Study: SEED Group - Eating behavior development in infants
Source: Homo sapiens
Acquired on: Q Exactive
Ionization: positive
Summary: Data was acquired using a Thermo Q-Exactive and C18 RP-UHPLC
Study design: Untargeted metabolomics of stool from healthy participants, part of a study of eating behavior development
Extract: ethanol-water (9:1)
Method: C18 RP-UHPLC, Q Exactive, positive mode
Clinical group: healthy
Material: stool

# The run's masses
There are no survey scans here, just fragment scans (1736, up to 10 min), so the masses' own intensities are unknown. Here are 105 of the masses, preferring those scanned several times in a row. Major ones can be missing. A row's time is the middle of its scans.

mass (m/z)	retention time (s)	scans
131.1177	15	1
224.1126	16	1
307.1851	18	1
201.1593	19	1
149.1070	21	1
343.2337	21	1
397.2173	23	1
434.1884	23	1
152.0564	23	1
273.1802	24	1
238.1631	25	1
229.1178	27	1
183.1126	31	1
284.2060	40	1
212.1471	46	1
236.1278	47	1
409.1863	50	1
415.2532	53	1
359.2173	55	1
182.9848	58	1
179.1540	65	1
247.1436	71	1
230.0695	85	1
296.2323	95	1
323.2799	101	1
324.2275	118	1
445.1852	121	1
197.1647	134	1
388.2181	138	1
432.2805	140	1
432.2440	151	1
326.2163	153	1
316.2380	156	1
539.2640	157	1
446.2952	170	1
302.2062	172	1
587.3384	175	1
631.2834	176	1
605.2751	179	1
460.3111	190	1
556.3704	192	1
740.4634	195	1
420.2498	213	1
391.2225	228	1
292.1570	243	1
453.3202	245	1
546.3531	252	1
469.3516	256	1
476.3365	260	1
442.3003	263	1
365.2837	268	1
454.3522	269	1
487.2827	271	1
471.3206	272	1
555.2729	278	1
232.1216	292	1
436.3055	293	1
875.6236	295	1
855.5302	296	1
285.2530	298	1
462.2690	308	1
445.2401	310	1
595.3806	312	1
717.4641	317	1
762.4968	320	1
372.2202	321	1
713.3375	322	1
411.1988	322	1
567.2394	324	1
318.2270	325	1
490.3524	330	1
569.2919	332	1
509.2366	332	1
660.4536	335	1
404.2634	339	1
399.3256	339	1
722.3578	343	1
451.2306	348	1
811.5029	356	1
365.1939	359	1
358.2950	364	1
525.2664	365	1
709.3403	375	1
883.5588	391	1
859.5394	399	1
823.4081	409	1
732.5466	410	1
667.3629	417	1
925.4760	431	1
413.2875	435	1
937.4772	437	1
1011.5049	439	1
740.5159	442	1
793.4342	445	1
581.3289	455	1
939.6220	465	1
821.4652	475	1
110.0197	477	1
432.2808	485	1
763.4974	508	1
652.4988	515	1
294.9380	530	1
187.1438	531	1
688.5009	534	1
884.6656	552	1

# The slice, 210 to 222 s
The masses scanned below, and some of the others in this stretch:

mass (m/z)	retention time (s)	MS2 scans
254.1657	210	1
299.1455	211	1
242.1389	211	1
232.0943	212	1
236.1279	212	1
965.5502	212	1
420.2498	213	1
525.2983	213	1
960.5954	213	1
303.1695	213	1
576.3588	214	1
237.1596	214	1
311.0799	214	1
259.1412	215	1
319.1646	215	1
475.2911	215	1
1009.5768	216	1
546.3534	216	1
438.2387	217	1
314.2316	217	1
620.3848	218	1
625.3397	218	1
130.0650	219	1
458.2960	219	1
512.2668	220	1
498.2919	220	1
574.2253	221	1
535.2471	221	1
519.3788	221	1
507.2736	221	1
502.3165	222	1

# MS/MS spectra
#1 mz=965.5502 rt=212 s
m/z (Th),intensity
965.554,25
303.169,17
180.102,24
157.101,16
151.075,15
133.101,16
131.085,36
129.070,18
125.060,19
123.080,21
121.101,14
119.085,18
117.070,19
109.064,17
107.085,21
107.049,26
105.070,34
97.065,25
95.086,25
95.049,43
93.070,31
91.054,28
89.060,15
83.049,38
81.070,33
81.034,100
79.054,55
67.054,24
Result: Ion C44H85O22+, likely [2M+H]+ of C22H42O11; structure open. This ion alone may not settle the call.
Peak formulas, by exact mass:
965.554: precursor
157.101: C12H13+
151.075: C9H11O2+
131.085: C10H11+
129.070: C10H9+
125.060: C7H9O2+
123.080: C8H11O+
121.101: C9H13+
119.085: C9H11+
117.070: C9H9+
109.064: C7H9O+
107.085: C8H11+
107.049: C7H7O+
105.070: C8H9+
97.065: C6H9O+
95.086: C7H11+
95.049: C6H7O+
93.070: C7H9+
91.054: C7H7+
89.060: C4H9O2+
83.049: C5H7O+
81.070: C6H9+
81.034: C5H5O+
79.054: C6H7+
67.054: C5H7+

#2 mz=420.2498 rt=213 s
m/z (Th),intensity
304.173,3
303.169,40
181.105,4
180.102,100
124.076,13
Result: Ion formula probably C22H34N3O5+. This scan alone may not settle the call.
Peak formulas, by exact mass:
303.169: C17H23N2O3+
180.102: C10H14NO2+
124.076: C7H10NO+

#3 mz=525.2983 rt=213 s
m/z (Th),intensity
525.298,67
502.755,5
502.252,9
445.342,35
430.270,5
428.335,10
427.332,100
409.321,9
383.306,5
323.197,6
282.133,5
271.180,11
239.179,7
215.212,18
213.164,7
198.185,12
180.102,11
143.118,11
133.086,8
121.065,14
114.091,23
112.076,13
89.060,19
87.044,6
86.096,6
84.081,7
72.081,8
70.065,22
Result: Ion formula probably C27H45N2O6S+. Likely class: Steroids and steroid derivatives.
Peak formulas, by exact mass:
525.298: precursor
445.342: C27H45N2O3+ (loss of SO3)
427.332: C27H43N2O2+ (loss of H2O4S)
383.306: C25H39N2O+
323.197: C17H27N2O4+
282.133: C14H20NO5+
271.180: C17H23N2O+
239.179: C18H23+
215.212: C12H27N2O+
213.164: C16H21+
198.185: C12H24NO+
180.102: C10H14NO2+
143.118: C7H15N2O+
121.065: C8H9O+
114.091: C6H12NO+
112.076: C6H10NO+
87.044: C4H7O2+
86.096: C5H12N+
84.081: C5H10N+
72.081: C4H10N+
70.065: C4H8N+

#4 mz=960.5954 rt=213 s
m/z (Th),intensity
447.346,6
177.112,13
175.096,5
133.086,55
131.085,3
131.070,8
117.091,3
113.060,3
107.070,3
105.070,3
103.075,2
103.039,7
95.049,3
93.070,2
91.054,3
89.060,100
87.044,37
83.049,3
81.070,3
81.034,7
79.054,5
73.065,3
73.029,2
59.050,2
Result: [M+NH4]+ of C42H86O22, probably OCCOCCOCCOCCOCCOCCOCCOCCOCCOCCOCCOCCOCCOCCOCCOCCOCCOCCOCCOCCOCCO. This scan alone may not settle the call.
Peak formulas, by exact mass:
447.346: C28H47O4+
177.112: C8H17O4+ from *CCOCCOCCOCCO
175.096: C8H15O4+
131.070: C6H11O3+
103.039: C4H7O3+
89.060: C4H9O2+ from *CCOCCO
87.044: C4H7O2+
81.034: C5H5O+
79.054: C6H7+
Candidates for C42H86O22 [M+NH4]+, with the chance of each:
OCCOCCOCCOCCOCCOCCOCCOCCOCCOCCOCCOCCOCCOCCOCCOCCOCCOCCOCCOCCOCCO (0.71)
other (0.29)

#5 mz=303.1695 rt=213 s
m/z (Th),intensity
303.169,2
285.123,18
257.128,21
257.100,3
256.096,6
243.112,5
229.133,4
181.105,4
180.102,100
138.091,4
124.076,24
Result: Ion formula probably C17H23N2O3+.
Peak formulas, by exact mass:
303.169: precursor
257.128: C15H17N2O2+ (loss of C2H6O)
243.112: C14H15N2O2+ (loss of C3H8O)
180.102: C10H14NO2+
138.091: C8H12NO+
124.076: C7H10NO+

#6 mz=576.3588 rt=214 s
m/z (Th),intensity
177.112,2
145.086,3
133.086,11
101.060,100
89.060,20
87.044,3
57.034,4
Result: Ion C25H54NO13+, likely [M+NH4]+ of C25H50O13; structure open.
Peak formulas, by exact mass:
101.060: C5H9O2+
89.060: C4H9O2+
Candidates for C25H50O13 [M+NH4]+, with the chance of each:
COC(=O)CCCOCCOCCOCCOCCOCCOCCOCCOCCOCCOCCO (in silico) (0.07)
CCOC(=O)CCOCCOCCOCCOCCOCCOCCOCCOCCOCCOCCO (0.05)
COCCOCCOCCOCCOCCOCCOCCOCCOCCOCCOCCC(=O)OC (0.03)
other (0.85)

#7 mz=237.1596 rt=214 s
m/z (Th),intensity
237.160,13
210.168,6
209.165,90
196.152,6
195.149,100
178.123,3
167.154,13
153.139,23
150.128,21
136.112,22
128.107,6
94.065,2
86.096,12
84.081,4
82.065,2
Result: Composition C13H21N2O2+; not identified further.
Peak formulas, by exact mass:
237.160: precursor
209.165: C12H21N2O+ (loss of CO)
195.149: C11H19N2O+ (loss of C2H2O)
167.154: C10H19N2+ (loss of C3H2O2)
153.139: C9H17N2+ (loss of C4H4O2)
150.128: C10H16N+ (loss of C3H5NO2)
136.112: C9H14N+
128.107: C7H14NO+
86.096: C5H12N+

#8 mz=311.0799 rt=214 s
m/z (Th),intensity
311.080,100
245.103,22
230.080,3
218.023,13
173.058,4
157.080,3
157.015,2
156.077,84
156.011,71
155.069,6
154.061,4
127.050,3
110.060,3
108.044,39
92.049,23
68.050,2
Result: Sulfadimethoxine, C12H14N4O4S, [M+H]+, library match (level 2). SMILES COc1cc(NS(=O)(=O)c2ccc(N)cc2)nc(OC)n1 The spectrum does not separate it from Sulfadoxine (COc1ncnc(NS(=O)(=O)c2ccc(N)cc2)c1OC). Class: Benzenoids / Benzene and substituted derivatives.
Peak formulas, by exact mass:
311.080: precursor
245.103: C12H13N4O2+ (loss of H2O2S)
218.023: C6H8N3O4S+ (loss of C6H7N)
156.077: C6H10N3O2+
156.011: C6H6NO2S+
154.061: C6H8N3O2+
127.050: C5H7N2O2+
110.060: C6H8NO+
108.044: C6H6NO+
92.049: C6H6N+

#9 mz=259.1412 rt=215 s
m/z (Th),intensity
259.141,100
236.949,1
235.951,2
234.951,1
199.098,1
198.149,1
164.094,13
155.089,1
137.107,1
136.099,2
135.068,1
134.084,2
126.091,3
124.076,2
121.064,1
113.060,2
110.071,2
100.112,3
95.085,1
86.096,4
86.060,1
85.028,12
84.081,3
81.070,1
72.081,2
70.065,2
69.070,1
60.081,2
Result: Composition C13H20N2NaO2+; not identified further. This ion alone may not settle the call.
Peak formulas, by exact mass:
259.141: precursor
164.094: C9H12N2O+•
137.107: C8H13N2+
136.099: C8H12N2+•
134.084: C8H10N2+•
126.091: C7H12NO+
124.076: C7H10NO+
121.064: C8H9O+
113.060: C6H9O2+
100.112: C6H14N+
95.085: C7H11+
86.096: C5H12N+
86.060: C4H8NO+
85.028: C4H5O2+
84.081: C5H10N+
81.070: C6H9+
72.081: C4H10N+
70.065: C4H8N+
69.070: C5H9+
60.081: C3H10N+

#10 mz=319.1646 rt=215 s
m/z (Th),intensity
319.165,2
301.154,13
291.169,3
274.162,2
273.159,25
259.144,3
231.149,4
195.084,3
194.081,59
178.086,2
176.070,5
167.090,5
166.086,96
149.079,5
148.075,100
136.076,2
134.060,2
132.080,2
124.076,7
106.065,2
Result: Composition C17H23N2O4+; not identified further.
Peak formulas, by exact mass:
319.165: precursor
301.154: C17H21N2O3+ (loss of H2O)
273.159: C16H21N2O2+ (loss of CH2O2)
194.081: C10H12NO3+
176.070: C10H10NO2+
166.086: C9H12NO2+
148.075: C9H10NO+
124.076: C7H10NO+

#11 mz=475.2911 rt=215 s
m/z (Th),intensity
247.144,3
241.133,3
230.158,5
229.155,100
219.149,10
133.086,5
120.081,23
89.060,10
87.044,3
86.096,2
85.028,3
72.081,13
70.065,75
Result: Composition C25H39N4O5+; not identified further. Likely class: Polypeptides.
Peak formulas, by exact mass:
229.155: C11H21N2O3+
219.149: C13H19N2O+
120.081: C8H10N+
72.081: C4H10N+
70.065: C4H8N+

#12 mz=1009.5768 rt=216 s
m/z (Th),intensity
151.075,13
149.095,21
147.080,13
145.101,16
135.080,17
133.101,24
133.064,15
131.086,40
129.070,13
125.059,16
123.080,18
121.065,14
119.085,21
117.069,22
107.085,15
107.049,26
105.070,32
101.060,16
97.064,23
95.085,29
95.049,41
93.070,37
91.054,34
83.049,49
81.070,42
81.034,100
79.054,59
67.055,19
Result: [M+Na]+ of C44H90O23; best candidate, uncertain: OCCOCCOCCOCCOCCOCCOCCOCCOCCOCCOCCOCCOCCOCCOCCOCCOCCOCCOCCOCCOCCOCCO. This ion alone may not settle the call.
Peak formulas, by exact mass:
151.075: C9H11O2+
149.095: C10H13O+
147.080: C10H11O+
145.101: C11H13+
135.080: C9H11O+
133.064: C9H9O+
131.086: C10H11+
129.070: C10H9+
125.059: C7H9O2+
123.080: C8H11O+
121.065: C8H9O+
119.085: C9H11+
117.069: C9H9+
107.085: C8H11+
107.049: C7H7O+
105.070: C8H9+
101.060: C5H9O2+
97.064: C6H9O+
95.085: C7H11+
95.049: C6H7O+
93.070: C7H9+
91.054: C7H7+
83.049: C5H7O+
81.070: C6H9+
81.034: C5H5O+
79.054: C6H7+
67.055: C5H7+

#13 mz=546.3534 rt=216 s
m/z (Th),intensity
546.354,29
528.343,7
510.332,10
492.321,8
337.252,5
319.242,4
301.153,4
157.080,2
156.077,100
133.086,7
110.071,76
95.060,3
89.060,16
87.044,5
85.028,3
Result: Ion C30H48N3O6+, likely [M+H]+ of C30H47N3O6; structure open. Likely class: Steroids and steroid derivatives.
Peak formulas, by exact mass:
546.354: precursor
528.343: C30H46N3O5+ (loss of H2O)
510.332: C30H44N3O4+ (loss of 2 H2O)
492.321: C30H42N3O3+ (loss of 3 H2O)
337.252: C24H33O+
156.077: C6H10N3O2+
110.071: C5H8N3+
87.044: C4H7O2+
Candidates for C30H47N3O6 [M+H]+, with the chance of each:
His-CA, CC(CCC(=O)NC(Cc1cnc[nH]1)C(=O)O)C1CCC2C3C(O)CC4CC(O)CCC4(C)C3CC(O)C12C (0.14)
His-bMCA, CC(CCC(=O)NC(Cc1cnc[nH]1)C(=O)O)C1CCC2C3C(O)C(O)C4CC(O)CCC4(C)C3CCC12C (in silico) (0.08)
other (0.78)

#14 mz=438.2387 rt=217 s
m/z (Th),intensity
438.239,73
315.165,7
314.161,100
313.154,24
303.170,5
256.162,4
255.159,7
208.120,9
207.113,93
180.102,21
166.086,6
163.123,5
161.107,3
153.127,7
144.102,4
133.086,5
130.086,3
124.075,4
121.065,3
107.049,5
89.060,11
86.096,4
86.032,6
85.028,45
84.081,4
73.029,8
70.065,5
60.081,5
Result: Fragments with one fitting formula: 153.127 C10H17O+, 107.049 C7H7O+, 89.060 C4H9O2+, 85.028 C4H5O2+, 73.029 C3H5O2+. Often a marker: 85.028 (the acylcarnitine marker); isomers are possible. Ranked ion formulas (unconfirmed): C25H32N3O4+ 0.37. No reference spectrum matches.

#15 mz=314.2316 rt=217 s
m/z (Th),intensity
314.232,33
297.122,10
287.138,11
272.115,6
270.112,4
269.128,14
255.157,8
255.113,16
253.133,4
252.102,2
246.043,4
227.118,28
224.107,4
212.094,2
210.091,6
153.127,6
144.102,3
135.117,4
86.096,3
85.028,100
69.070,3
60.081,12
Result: Lipid: CAR 10:1 (C17H31NO4, [M+H]+). The chain is known only by its carbons and double bonds.
Peak formulas, by exact mass:
314.232: precursor
153.127: C10H17O+
135.117: C10H15+
85.028: C4H5O2+
60.081: C3H10N+

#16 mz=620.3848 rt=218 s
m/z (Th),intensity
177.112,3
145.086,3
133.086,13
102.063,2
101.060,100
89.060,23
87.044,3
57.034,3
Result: [M+NH4]+ of C27H54O14; best candidate, uncertain: CCOC(=O)CCOCCOCCOCCOCCOCCOCCOCCOCCOCCOCCOCCO.
Peak formulas, by exact mass:
101.060: C5H9O2+
89.060: C4H9O2+
Candidates for C27H54O14 [M+NH4]+, with the chance of each:
CCOC(=O)CCOCCOCCOCCOCCOCCOCCOCCOCCOCCOCCOCCO (0.52)
CCC(=O)OCCOCCOCCOCCOCCOCCOCCOCCOCCOCCOCCOCCO (in silico) (0.03)
other (0.45)

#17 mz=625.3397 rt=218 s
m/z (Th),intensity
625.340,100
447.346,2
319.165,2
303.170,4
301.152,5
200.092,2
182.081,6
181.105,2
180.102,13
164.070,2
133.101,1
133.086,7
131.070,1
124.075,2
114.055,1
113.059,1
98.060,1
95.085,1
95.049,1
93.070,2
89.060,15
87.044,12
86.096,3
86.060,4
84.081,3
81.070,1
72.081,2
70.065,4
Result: Elutes with scan 16, and the two masses fit one molecule, C27H54O14, as [M+NH4]+ there and [M+Na]+ here. From this scan alone: Fragments with one fitting formula: 124.075 C7H10NO+, 114.055 C5H8NO2+, 113.059 C6H9O2+, 98.060 C5H8NO+, 95.085 C7H11+, 95.049 C6H7O+, 93.070 C7H9+, 89.060 C4H9O2+, 87.044 C4H7O2+, 86.096 C5H12N+, 86.060 C4H8NO+, 84.081 C5H10N+, 81.070 C6H9+, 72.081 C4H10N+, 70.065 C4H8N+. Often a marker: 89.060 (polyethylene glycol unit), 86.096 (leucine or isoleucine immonium), 84.081 (lysine or pipecolate immonium); isomers are possible. No confident formula. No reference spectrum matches.

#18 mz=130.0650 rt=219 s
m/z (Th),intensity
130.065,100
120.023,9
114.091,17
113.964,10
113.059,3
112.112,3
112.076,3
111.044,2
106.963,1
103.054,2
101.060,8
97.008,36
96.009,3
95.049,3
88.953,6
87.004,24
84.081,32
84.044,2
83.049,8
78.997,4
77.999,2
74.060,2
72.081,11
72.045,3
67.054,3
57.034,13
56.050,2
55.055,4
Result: Ion formula probably C9H8N+. May be an in-source fragment. Some main peaks are unassigned, so the spectrum may be mixed.

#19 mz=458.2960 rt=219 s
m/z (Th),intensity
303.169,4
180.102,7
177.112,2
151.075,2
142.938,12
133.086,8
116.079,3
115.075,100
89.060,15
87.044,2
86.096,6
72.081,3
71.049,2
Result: Ion C20H44NO10+, likely [M+NH4]+ of C20H40O10; structure open.
Peak formulas, by exact mass:
180.102: C10H14NO2+
115.075: C6H11O2+
89.060: C4H9O2+
Candidates for C20H40O10 [M+NH4]+, with the chance of each:
C=COCCOCCOCCOCCOCCOCCOCCOCCOCCO (in silico) (0.08)
CCCOC(=O)CCOCCOCCOCCOCCOCCOCCOCCO (in silico) (0.05)
other (0.87)

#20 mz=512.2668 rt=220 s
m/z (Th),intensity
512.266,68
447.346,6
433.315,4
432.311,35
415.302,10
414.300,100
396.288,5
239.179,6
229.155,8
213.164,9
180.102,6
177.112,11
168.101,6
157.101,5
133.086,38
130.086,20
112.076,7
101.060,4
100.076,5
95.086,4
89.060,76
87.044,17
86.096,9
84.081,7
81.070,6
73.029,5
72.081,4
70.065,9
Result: Ion formula probably C26H42NO7S+.
Peak formulas, by exact mass:
512.266: precursor
432.311: C26H42NO4+ (loss of SO3)
414.300: C26H40NO3+ (loss of H2O4S)
239.179: C18H23+
213.164: C16H21+
180.102: C10H14NO2+
168.101: C9H14NO2+
157.101: C12H13+
130.086: C6H12NO2+
112.076: C6H10NO+
101.060: C5H9O2+
100.076: C5H10NO+
95.086: C7H11+
87.044: C4H7O2+
86.096: C5H12N+
84.081: C5H10N+
81.070: C6H9+
73.029: C3H5O2+
72.081: C4H10N+
70.065: C4H8N+
Candidates, with the chance of each:
CC(CCC(=O)NCC(=O)O)C1CCC2C3CC=C4CC(OS(=O)(=O)O)CCC4(C)C3CCC12C as [M+H]+ (0.15)
glycodeoxycholic acid 3-sulfate, CC(CCC(=O)NCC(=O)O)C1CCC2C3CCC4CC(OS(=O)(=O)O)CCC4(C)C3CC(O)C12C as [M+H-H2O]+ (0.05)
other (0.80)

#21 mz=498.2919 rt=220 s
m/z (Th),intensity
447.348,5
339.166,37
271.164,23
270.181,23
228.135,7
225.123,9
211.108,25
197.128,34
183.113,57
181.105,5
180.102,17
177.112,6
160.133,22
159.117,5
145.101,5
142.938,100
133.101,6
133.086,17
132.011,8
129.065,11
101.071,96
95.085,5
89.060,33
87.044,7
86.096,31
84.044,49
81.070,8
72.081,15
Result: Ion C23H40N5O7+, likely [M+H]+ of C23H39N5O7; structure open.
Peak formulas, by exact mass:
339.166: C15H23N4O5+
271.164: C13H23N2O4+
270.181: C13H24N3O3+
228.135: C10H18N3O3+
225.123: C11H17N2O3+
211.108: C10H15N2O3+
197.128: C10H17N2O2+
183.113: C9H15N2O2+
180.102: C10H14NO2+
177.112: C8H17O4+
160.133: C8H18NO2+
159.117: C12H15+
145.101: C11H13+
129.065: C5H9N2O2+
101.071: C4H9N2O+
95.085: C7H11+
89.060: C4H9O2+
87.044: C4H7O2+
86.096: C5H12N+
84.044: C4H6NO+
81.070: C6H9+
72.081: C4H10N+

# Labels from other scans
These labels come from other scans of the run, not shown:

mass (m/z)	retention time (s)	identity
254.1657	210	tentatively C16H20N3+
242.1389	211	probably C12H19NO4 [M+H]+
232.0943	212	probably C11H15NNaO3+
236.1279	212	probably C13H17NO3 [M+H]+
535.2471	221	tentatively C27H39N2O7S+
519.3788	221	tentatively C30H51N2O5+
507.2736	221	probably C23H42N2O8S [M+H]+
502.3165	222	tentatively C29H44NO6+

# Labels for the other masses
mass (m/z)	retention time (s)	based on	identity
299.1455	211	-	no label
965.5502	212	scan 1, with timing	probably C22H42O11 [2M+H]+, though it may just be [M+Na]+ of the molecule that gives 960.5954 (C42H86O22), usually a lab contaminant
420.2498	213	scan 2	tentatively C22H34N3O5+
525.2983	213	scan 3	tentatively C27H45N2O6S+
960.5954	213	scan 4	likely OCCOCCOCCOCCOCCOCCOCCOCCOCCOCCOCCOCCOCCOCCOCCOCCOCCOCCOCCOCCOCCO, C42H86O22 [M+NH4]+, usually a lab contaminant
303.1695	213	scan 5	tentatively C17H23N2O3+
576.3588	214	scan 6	probably C25H50O13 [M+NH4]+
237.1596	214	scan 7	C13H21N2O2+
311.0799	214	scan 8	putatively Sulfadimethoxine or an isomer, C12H14N4O4S [M+H]+, often an added standard
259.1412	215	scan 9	probably C13H20N2NaO2+
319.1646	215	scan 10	C17H23N2O4+
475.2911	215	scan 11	C25H39N4O5+
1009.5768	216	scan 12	tentatively OCCOCCOCCOCCOCCOCCOCCOCCOCCOCCOCCOCCOCCOCCOCCOCCOCCOCCOCCOCCOCCOCCO, C44H90O23 [M+Na]+, usually a lab contaminant
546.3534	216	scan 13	probably C30H47N3O6 [M+H]+
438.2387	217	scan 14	no label
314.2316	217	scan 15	CAR 10:1, C17H31NO4 [M+H]+
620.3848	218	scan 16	tentatively CCOC(=O)CCOCCOCCOCCOCCOCCOCCOCCOCCOCCOCCOCCO, C27H54O14 [M+NH4]+, usually a lab contaminant
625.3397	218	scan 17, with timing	probably [M+Na]+ of the molecule that gives 620.3848 (tentatively CCOC(=O)CCOCCOCCOCCOCCOCCOCCOCCOCCOCCOCCOCCO), usually a lab contaminant
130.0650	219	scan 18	tentatively C9H8N+ (the spectrum may be mixed)
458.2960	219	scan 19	probably C20H40O10 [M+NH4]+
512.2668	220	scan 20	tentatively C26H42NO7S+
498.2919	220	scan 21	probably C23H39N5O7 [M+H]+
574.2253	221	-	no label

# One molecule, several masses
- At 218 s, 2 masses probably come from one molecule, tentatively CCOC(=O)CCOCCOCCOCCOCCOCCOCCOCCOCCOCCOCCOCCO (C27H54O14), usually a lab contaminant: 620.3848 [M+NH4]+ and 625.3397 [M+Na]+.